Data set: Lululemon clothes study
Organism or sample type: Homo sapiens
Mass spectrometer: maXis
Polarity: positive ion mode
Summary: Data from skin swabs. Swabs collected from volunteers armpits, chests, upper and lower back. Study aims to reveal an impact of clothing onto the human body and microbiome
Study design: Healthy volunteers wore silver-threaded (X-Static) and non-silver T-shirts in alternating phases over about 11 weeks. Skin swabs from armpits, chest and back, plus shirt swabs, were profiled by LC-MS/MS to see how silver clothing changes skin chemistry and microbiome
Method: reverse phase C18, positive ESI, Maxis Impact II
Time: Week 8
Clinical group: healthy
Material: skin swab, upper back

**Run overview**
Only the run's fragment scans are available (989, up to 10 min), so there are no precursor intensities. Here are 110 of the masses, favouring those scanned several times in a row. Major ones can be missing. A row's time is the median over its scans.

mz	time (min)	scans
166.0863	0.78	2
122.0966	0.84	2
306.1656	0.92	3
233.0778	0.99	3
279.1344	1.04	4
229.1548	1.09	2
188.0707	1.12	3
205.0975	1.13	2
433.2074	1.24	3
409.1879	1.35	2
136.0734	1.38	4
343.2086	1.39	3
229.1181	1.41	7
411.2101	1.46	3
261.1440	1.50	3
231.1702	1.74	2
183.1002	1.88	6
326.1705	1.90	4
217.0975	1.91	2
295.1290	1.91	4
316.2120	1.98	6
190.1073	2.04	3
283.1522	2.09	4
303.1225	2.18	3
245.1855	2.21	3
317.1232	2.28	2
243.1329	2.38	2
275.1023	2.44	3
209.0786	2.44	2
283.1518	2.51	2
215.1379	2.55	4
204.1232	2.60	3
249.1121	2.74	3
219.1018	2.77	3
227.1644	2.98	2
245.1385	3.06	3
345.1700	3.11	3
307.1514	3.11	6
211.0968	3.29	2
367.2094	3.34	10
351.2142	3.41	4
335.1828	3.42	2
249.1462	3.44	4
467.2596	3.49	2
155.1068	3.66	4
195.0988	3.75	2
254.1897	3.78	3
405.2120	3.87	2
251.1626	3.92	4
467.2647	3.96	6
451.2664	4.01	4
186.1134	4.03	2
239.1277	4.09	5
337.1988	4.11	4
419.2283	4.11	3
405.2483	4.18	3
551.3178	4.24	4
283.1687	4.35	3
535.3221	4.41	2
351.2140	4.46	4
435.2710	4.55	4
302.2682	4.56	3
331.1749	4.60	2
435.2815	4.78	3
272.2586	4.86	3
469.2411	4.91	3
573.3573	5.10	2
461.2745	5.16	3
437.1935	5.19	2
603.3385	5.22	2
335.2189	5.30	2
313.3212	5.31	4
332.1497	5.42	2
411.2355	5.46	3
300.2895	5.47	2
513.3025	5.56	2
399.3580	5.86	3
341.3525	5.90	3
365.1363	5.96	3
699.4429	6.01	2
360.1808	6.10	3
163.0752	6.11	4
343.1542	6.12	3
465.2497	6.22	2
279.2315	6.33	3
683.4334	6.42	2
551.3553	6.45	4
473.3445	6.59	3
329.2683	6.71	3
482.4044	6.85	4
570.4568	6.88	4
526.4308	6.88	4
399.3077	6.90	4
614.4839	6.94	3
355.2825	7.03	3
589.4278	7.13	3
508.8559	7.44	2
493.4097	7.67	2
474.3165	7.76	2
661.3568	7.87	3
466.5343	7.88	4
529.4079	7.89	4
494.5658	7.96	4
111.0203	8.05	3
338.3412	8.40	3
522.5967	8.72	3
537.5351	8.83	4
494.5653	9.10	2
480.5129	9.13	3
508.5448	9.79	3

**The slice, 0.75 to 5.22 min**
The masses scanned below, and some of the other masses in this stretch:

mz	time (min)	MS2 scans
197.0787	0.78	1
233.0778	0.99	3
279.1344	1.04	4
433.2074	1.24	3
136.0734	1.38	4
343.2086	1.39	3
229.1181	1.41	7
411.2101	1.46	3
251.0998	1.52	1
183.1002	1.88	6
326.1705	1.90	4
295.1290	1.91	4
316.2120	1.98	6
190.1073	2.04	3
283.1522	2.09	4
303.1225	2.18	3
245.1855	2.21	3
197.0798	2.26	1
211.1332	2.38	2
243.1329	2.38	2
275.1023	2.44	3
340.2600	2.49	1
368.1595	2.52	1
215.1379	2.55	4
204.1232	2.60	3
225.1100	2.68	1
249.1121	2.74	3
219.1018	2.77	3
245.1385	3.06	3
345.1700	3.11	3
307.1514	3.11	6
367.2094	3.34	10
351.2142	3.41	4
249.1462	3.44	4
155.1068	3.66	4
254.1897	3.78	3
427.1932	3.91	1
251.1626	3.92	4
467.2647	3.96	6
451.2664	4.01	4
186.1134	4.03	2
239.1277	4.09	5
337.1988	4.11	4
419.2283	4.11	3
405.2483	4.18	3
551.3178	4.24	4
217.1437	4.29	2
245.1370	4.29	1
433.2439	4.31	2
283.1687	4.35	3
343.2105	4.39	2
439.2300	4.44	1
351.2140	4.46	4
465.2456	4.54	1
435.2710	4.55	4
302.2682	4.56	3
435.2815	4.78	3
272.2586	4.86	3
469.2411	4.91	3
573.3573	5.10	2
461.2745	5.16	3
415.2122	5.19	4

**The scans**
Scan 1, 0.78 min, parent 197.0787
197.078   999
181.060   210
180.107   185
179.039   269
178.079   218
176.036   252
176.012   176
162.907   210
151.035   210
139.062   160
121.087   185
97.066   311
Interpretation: Composition C8H14NaO4+; not identified further. A better scan would help confirm this.

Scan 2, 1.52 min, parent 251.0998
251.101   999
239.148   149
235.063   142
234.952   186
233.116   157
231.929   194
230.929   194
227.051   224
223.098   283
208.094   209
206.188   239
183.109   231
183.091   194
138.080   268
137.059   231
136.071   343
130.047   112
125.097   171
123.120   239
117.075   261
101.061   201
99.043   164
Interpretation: Tentative composition C10H16N2NaO4+. This ion alone may not settle the call.

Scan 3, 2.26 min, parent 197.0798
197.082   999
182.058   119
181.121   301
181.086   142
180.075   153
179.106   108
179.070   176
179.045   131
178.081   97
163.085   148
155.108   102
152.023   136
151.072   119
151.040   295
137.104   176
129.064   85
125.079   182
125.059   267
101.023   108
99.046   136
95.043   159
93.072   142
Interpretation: Likely formula C10H12O4 ([M+H]+, ion C10H13O4+).

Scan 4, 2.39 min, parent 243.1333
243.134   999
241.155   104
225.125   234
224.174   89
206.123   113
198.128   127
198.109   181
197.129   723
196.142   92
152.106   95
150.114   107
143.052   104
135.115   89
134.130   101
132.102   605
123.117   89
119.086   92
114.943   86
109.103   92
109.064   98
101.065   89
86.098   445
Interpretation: Likely formula C11H18N2O4 ([M+H]+, ion C11H19N2O4+). (p = 0.79).
Chance of each structure:
  Pyroglutamylleucine, CC(C)CC(NC(=O)C1CCC(=O)N1)C(=O)O as [M+H]+: 38%
  gamma-Glutamylleucine, CC(C)CC(NC(=O)CCC(N)C(=O)O)C(=O)O as [M+H-H2O]+: 5%
  none of these: 57%
Peak assignments:
  86.098 C5H12N+
  109.064 C7H9O+
  109.103 C8H13+
  119.086 C9H11+
  123.117 C9H15+
  132.102 C6H14NO2+
  135.115 C5H15N2O2+
  150.114 C6H16NO3+ (loss of C5H3NO)
  152.106 C9H14NO+ (loss of C2H5NO3)
  197.129 C10H17N2O2+ (loss of CH2O2)
  225.125 C11H17N2O3+ (loss of H2O)
  243.134 C11H19N2O4+ precursor

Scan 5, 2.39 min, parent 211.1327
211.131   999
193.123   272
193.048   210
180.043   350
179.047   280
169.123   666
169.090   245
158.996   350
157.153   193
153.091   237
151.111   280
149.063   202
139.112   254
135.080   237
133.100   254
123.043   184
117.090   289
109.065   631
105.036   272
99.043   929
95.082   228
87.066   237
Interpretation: Composition C12H19O3+; not identified further. (p = 0.97).
Chance of each structure for C12H18O3 [M+H]+:
  Jasmonic acid, CCC=CCC1C(=O)CCC1CC(=O)O: 6%
  4,5,6-trimethyl-2-(2-oxopropyl)cyclohexane-1,3-dione, CC(=O)CC1C(=O)C(C)C(C)C(C)C1=O: 4%
  [(1E,3E)-3-formylnona-1,3-dienyl] acetate, CCCCCC=C(C=O)C=COC(C)=O: 3%
  none of these: 87%
Peak assignments:
  99.043 C5H7O2+
  109.065 C7H9O+
  117.090 C6H13O2+ (loss of C6H6O)
  123.043 C7H7O2+ (loss of C5H12O)
  133.100 C10H13+ (loss of C2H6O3)
  135.080 C9H11O+ (loss of C3H8O2)
  139.112 C9H15O+ (loss of C3H4O2)
  151.111 C10H15O+ (loss of C2H4O2)
  153.091 C9H13O2+ (loss of C3H6O)
  169.123 C10H17O2+ (loss of C2H2O)
  193.123 C12H17O2+ (loss of H2O)
  211.131 C12H19O3+ precursor

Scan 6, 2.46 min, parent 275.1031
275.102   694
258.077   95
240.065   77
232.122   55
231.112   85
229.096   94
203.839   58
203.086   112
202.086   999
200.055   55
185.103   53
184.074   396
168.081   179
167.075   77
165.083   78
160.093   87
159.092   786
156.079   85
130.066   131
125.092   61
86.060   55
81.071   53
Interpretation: C14H15N2O4+ fits the precursor's mass; [M+H]+ of C14H14N2O4. Structure not assigned.
Peak assignments:
  81.071 C6H9+
  86.060 C4H8NO+
  130.066 C9H8N+
  156.079 C11H10N+
  159.092 C10H11N2+
  168.081 C12H10N+
  202.086 C12H12NO2+ (loss of C2H3NO2)
  229.096 C13H13N2O2+ (loss of CH2O2)
  231.112 C13H15N2O2+ (loss of CO2)
  240.065 C14H10NO3+ (loss of H2O + NH3)
  258.077 C14H12NO4+ (loss of NH3)
  275.102 C14H15N2O4+ precursor

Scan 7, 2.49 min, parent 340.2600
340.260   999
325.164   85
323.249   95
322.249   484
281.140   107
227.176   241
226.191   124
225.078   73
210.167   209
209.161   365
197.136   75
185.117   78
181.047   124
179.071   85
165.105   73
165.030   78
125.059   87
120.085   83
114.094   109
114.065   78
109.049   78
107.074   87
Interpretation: Precursor loses H2O to 322.249.

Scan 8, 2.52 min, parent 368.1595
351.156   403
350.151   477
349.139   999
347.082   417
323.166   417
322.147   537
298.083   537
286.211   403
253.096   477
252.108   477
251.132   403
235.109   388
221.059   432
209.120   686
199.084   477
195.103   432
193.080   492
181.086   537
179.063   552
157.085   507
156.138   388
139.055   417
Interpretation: Tentative composition C20H22N3O4+. (p = 0.66).
Peak assignments:
  139.055 C11H7+
  157.085 C8H13O3+
  179.063 C12H7N2+
  181.086 C10H13O3+
  195.103 C11H15O3+
  221.059 C15H9O2+
  235.109 C12H15N2O3+
  253.096 C15H13N2O2+
  298.083 C15H12N3O4+ (loss of C5H10)
  350.151 C20H20N3O3+ (loss of H2O)

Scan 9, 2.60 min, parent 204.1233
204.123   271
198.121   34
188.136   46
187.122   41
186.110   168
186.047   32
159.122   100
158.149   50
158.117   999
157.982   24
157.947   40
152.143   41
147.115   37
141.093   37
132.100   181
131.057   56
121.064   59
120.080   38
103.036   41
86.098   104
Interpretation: Composition C9H18NO4+; not identified further. (p = 0.92). Likely class: Carboxylic acids and derivatives.
Peak assignments:
  86.098 C5H12N+
  121.064 C8H9O+
  132.100 C6H14NO2+ (loss of C3H4O2)
  158.117 C8H16NO2+ (loss of CH2O2)
  204.123 C9H18NO4+ precursor

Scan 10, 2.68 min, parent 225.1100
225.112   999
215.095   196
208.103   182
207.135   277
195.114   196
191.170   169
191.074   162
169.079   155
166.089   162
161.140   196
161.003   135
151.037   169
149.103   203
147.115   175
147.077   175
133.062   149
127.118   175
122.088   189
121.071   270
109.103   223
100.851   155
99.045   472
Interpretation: By mass alone: 161.140 C6H17N4O+, 109.103 C8H13+.

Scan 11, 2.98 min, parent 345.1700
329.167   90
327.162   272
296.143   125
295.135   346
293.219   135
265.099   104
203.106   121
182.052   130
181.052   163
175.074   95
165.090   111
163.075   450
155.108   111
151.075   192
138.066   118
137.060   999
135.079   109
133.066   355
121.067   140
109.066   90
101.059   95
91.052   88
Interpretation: Composition C20H25O5+; not identified further. (p = 1.00).
Chance of each structure:
  Secoisolariciresinol, COc1cc(CC(CO)C(CO)Cc2ccc(O)c(OC)c2)ccc1O as [M+H-H2O]+: 16%
  3,4-Divanillyltetrahydrofuran, COc1cc(CC2COCC2Cc2ccc(O)c(OC)c2)ccc1O as [M+H]+: 11%
  C=C(Cc1ccc(O)c(OC)c1)C(CO)Cc1ccc(O)c(OC)c1 as [M+H]+: 5%
  none of these: 68%
Peak assignments:
  101.059 C5H9O2+
  109.066 C7H9O+
  133.066 C9H9O+
  137.060 C8H9O2+
  151.075 C9H11O2+
  155.108 C9H15O2+
  163.075 C10H11O2+
  165.090 C10H13O2+
  175.074 C11H11O2+
  203.106 C13H15O2+
  295.135 C19H19O3+
  327.162 C20H23O4+ (loss of H2O)

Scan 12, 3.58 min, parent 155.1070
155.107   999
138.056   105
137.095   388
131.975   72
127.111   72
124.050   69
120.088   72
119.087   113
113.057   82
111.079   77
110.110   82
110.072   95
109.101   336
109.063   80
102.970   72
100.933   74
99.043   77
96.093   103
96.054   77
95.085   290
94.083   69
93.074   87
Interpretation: Composition C9H15O2+; not identified further. (p = 1.00).
Peak assignments:
  95.085 C7H11+ (loss of C2H4O2)
  99.043 C5H7O2+ (loss of C4H8)
  109.063 C7H9O+ (loss of C2H6O)
  109.101 C8H13+ (loss of CH2O2)
  111.079 C7H11O+ (loss of C2H4O)
  119.087 C9H11+ (loss of 2 H2O)
  127.111 C8H15O+ (loss of CO)
  137.095 C9H13O+ (loss of H2O)
  155.107 C9H15O2+ precursor

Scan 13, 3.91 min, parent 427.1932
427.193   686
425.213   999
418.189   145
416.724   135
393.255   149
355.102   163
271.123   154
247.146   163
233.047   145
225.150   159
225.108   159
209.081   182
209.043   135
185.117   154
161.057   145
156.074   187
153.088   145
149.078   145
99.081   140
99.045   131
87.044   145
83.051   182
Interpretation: By mass alone: 87.044 C4H7O2+.

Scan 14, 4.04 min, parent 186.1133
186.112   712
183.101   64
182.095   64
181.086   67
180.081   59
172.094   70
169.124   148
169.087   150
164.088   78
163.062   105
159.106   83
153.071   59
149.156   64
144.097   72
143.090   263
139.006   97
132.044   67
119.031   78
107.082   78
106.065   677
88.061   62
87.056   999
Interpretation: Precursor loses NH3 to 169.087.

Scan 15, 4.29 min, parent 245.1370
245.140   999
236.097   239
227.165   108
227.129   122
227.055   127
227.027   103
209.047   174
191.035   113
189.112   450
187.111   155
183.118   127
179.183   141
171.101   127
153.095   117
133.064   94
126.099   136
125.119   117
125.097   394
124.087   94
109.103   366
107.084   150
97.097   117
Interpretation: Tentative composition C12H21O5+. May be an in-source fragment.

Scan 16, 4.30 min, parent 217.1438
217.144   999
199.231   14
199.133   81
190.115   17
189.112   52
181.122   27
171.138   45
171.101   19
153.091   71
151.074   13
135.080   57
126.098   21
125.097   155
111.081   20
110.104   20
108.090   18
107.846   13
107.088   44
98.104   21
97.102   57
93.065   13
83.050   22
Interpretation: Likely formula C11H20O4 ([M+H]+, ion C11H21O4+). (p = 0.91).
Chance of each structure for C11H20O4 [M+H]+:
  azelaic acid monoethyl ester, CCOC(=O)CCCCCCCC(=O)O: 54%
  Undecanedioic acid, O=C(O)CCCCCCCCCC(=O)O: 3%
  none of these: 43%
Peak assignments:
  83.050 C5H7O+
  97.102 C7H13+
  111.081 C7H11O+
  125.097 C8H13O+ (loss of C3H8O3)
  135.080 C9H11O+
  151.074 C9H11O2+
  153.091 C9H13O2+
  171.101 C9H15O3+ (loss of C2H6O)
  171.138 C10H19O2+ (loss of CH2O2)
  181.122 C11H17O2+ (loss of 2 H2O)
  189.112 C9H17O4+ (loss of C2H4)
  199.133 C11H19O3+ (loss of H2O)
  217.144 C11H21O4+ precursor

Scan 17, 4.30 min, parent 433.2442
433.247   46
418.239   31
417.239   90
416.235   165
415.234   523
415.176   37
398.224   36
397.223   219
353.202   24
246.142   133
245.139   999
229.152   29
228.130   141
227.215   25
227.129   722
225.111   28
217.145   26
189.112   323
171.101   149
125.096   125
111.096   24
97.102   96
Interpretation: Tentative composition C21H37O9+.
Peak assignments:
  97.102 C7H13+
  125.096 C8H13O+
  171.101 C9H15O3+
  189.112 C9H17O4+
  227.129 C12H19O4+
  245.139 C12H21O5+
  397.223 C21H33O7+ (loss of 2 H2O)
  415.234 C21H35O8+ (loss of H2O)
  433.247 C21H37O9+ precursor

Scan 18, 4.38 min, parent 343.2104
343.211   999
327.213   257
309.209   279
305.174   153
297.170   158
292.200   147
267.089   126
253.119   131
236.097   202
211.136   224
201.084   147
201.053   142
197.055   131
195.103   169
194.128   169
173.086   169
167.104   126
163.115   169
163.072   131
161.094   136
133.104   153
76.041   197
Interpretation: Precursor loses C2H6O to 297.170. By mass alone: 76.041 C2H6NO2+.

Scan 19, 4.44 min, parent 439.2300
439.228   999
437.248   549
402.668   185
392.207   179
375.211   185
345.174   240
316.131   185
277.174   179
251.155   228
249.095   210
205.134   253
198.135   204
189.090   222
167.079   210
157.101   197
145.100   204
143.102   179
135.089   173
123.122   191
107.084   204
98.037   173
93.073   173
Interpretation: Precursor loses CH2O2 + H2O to 375.211.

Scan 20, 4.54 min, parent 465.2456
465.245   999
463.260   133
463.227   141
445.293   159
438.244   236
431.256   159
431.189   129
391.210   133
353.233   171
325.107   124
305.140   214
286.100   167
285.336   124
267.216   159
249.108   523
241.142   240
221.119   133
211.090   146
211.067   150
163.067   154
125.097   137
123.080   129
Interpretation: Precursor loses H2S to 431.256.

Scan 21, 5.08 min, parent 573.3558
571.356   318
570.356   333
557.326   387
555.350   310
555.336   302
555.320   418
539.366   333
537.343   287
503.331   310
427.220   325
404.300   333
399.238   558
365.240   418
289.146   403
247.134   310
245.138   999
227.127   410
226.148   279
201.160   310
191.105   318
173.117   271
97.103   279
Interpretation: Precursor loses H2O to 555.350, H2S to 539.366. By mass alone: 97.103 C7H13+.

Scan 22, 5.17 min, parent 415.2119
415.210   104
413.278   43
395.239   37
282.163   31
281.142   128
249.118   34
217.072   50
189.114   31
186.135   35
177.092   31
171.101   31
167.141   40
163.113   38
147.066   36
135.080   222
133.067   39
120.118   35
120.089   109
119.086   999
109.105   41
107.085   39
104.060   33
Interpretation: Tentative composition C22H32NaO6+. (p = 0.58).
Peak assignments:
  119.086 C9H11+
  135.080 C9H11O+
  217.072 C9H13O6+
  415.210 C22H32NaO6+ precursor

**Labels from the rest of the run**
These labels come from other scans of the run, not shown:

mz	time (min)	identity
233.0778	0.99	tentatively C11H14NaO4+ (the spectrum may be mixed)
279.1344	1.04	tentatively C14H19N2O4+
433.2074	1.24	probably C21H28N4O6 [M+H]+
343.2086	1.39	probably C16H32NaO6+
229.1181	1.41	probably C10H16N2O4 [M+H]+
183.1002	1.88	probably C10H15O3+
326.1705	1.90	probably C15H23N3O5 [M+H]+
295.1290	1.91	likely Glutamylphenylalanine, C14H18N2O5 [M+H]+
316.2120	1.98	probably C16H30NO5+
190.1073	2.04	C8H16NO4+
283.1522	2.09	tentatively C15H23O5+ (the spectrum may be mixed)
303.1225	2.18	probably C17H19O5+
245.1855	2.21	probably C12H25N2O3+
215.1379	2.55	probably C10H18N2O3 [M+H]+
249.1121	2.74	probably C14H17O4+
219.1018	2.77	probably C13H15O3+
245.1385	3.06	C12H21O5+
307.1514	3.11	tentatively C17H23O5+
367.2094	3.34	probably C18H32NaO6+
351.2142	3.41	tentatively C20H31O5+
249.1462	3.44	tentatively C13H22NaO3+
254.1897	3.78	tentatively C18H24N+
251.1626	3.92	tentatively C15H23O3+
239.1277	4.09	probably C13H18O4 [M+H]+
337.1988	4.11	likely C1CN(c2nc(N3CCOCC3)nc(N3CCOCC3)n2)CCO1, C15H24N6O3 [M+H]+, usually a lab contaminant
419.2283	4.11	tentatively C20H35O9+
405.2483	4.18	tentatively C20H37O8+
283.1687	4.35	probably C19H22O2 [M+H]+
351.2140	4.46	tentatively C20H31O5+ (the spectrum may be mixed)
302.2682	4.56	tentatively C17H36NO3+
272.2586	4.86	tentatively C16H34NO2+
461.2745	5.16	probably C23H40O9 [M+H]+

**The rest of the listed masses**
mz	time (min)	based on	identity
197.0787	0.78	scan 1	probably C8H14NaO4+
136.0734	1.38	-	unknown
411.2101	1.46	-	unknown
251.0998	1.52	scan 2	tentatively C10H16N2NaO4+
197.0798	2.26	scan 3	probably C10H12O4 [M+H]+
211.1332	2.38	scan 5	C12H19O3+
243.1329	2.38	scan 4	probably C11H18N2O4 [M+H]+
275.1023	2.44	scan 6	probably C14H14N2O4 [M+H]+
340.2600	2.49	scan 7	unknown
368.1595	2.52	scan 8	tentatively C20H22N3O4+
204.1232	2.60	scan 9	C9H18NO4+
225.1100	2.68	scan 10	unknown
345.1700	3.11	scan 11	C20H25O5+
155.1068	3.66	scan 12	C9H15O2+
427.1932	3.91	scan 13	unknown
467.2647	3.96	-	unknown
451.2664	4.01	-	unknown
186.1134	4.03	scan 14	unknown
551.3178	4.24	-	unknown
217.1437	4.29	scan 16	probably C11H20O4 [M+H]+
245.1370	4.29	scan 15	tentatively C12H21O5+
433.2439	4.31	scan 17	tentatively C21H37O9+
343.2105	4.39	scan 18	unknown
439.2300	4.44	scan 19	unknown
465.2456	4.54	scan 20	unknown
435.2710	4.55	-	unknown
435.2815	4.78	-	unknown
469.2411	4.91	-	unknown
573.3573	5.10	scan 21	unknown
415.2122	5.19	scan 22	tentatively C22H32NaO6+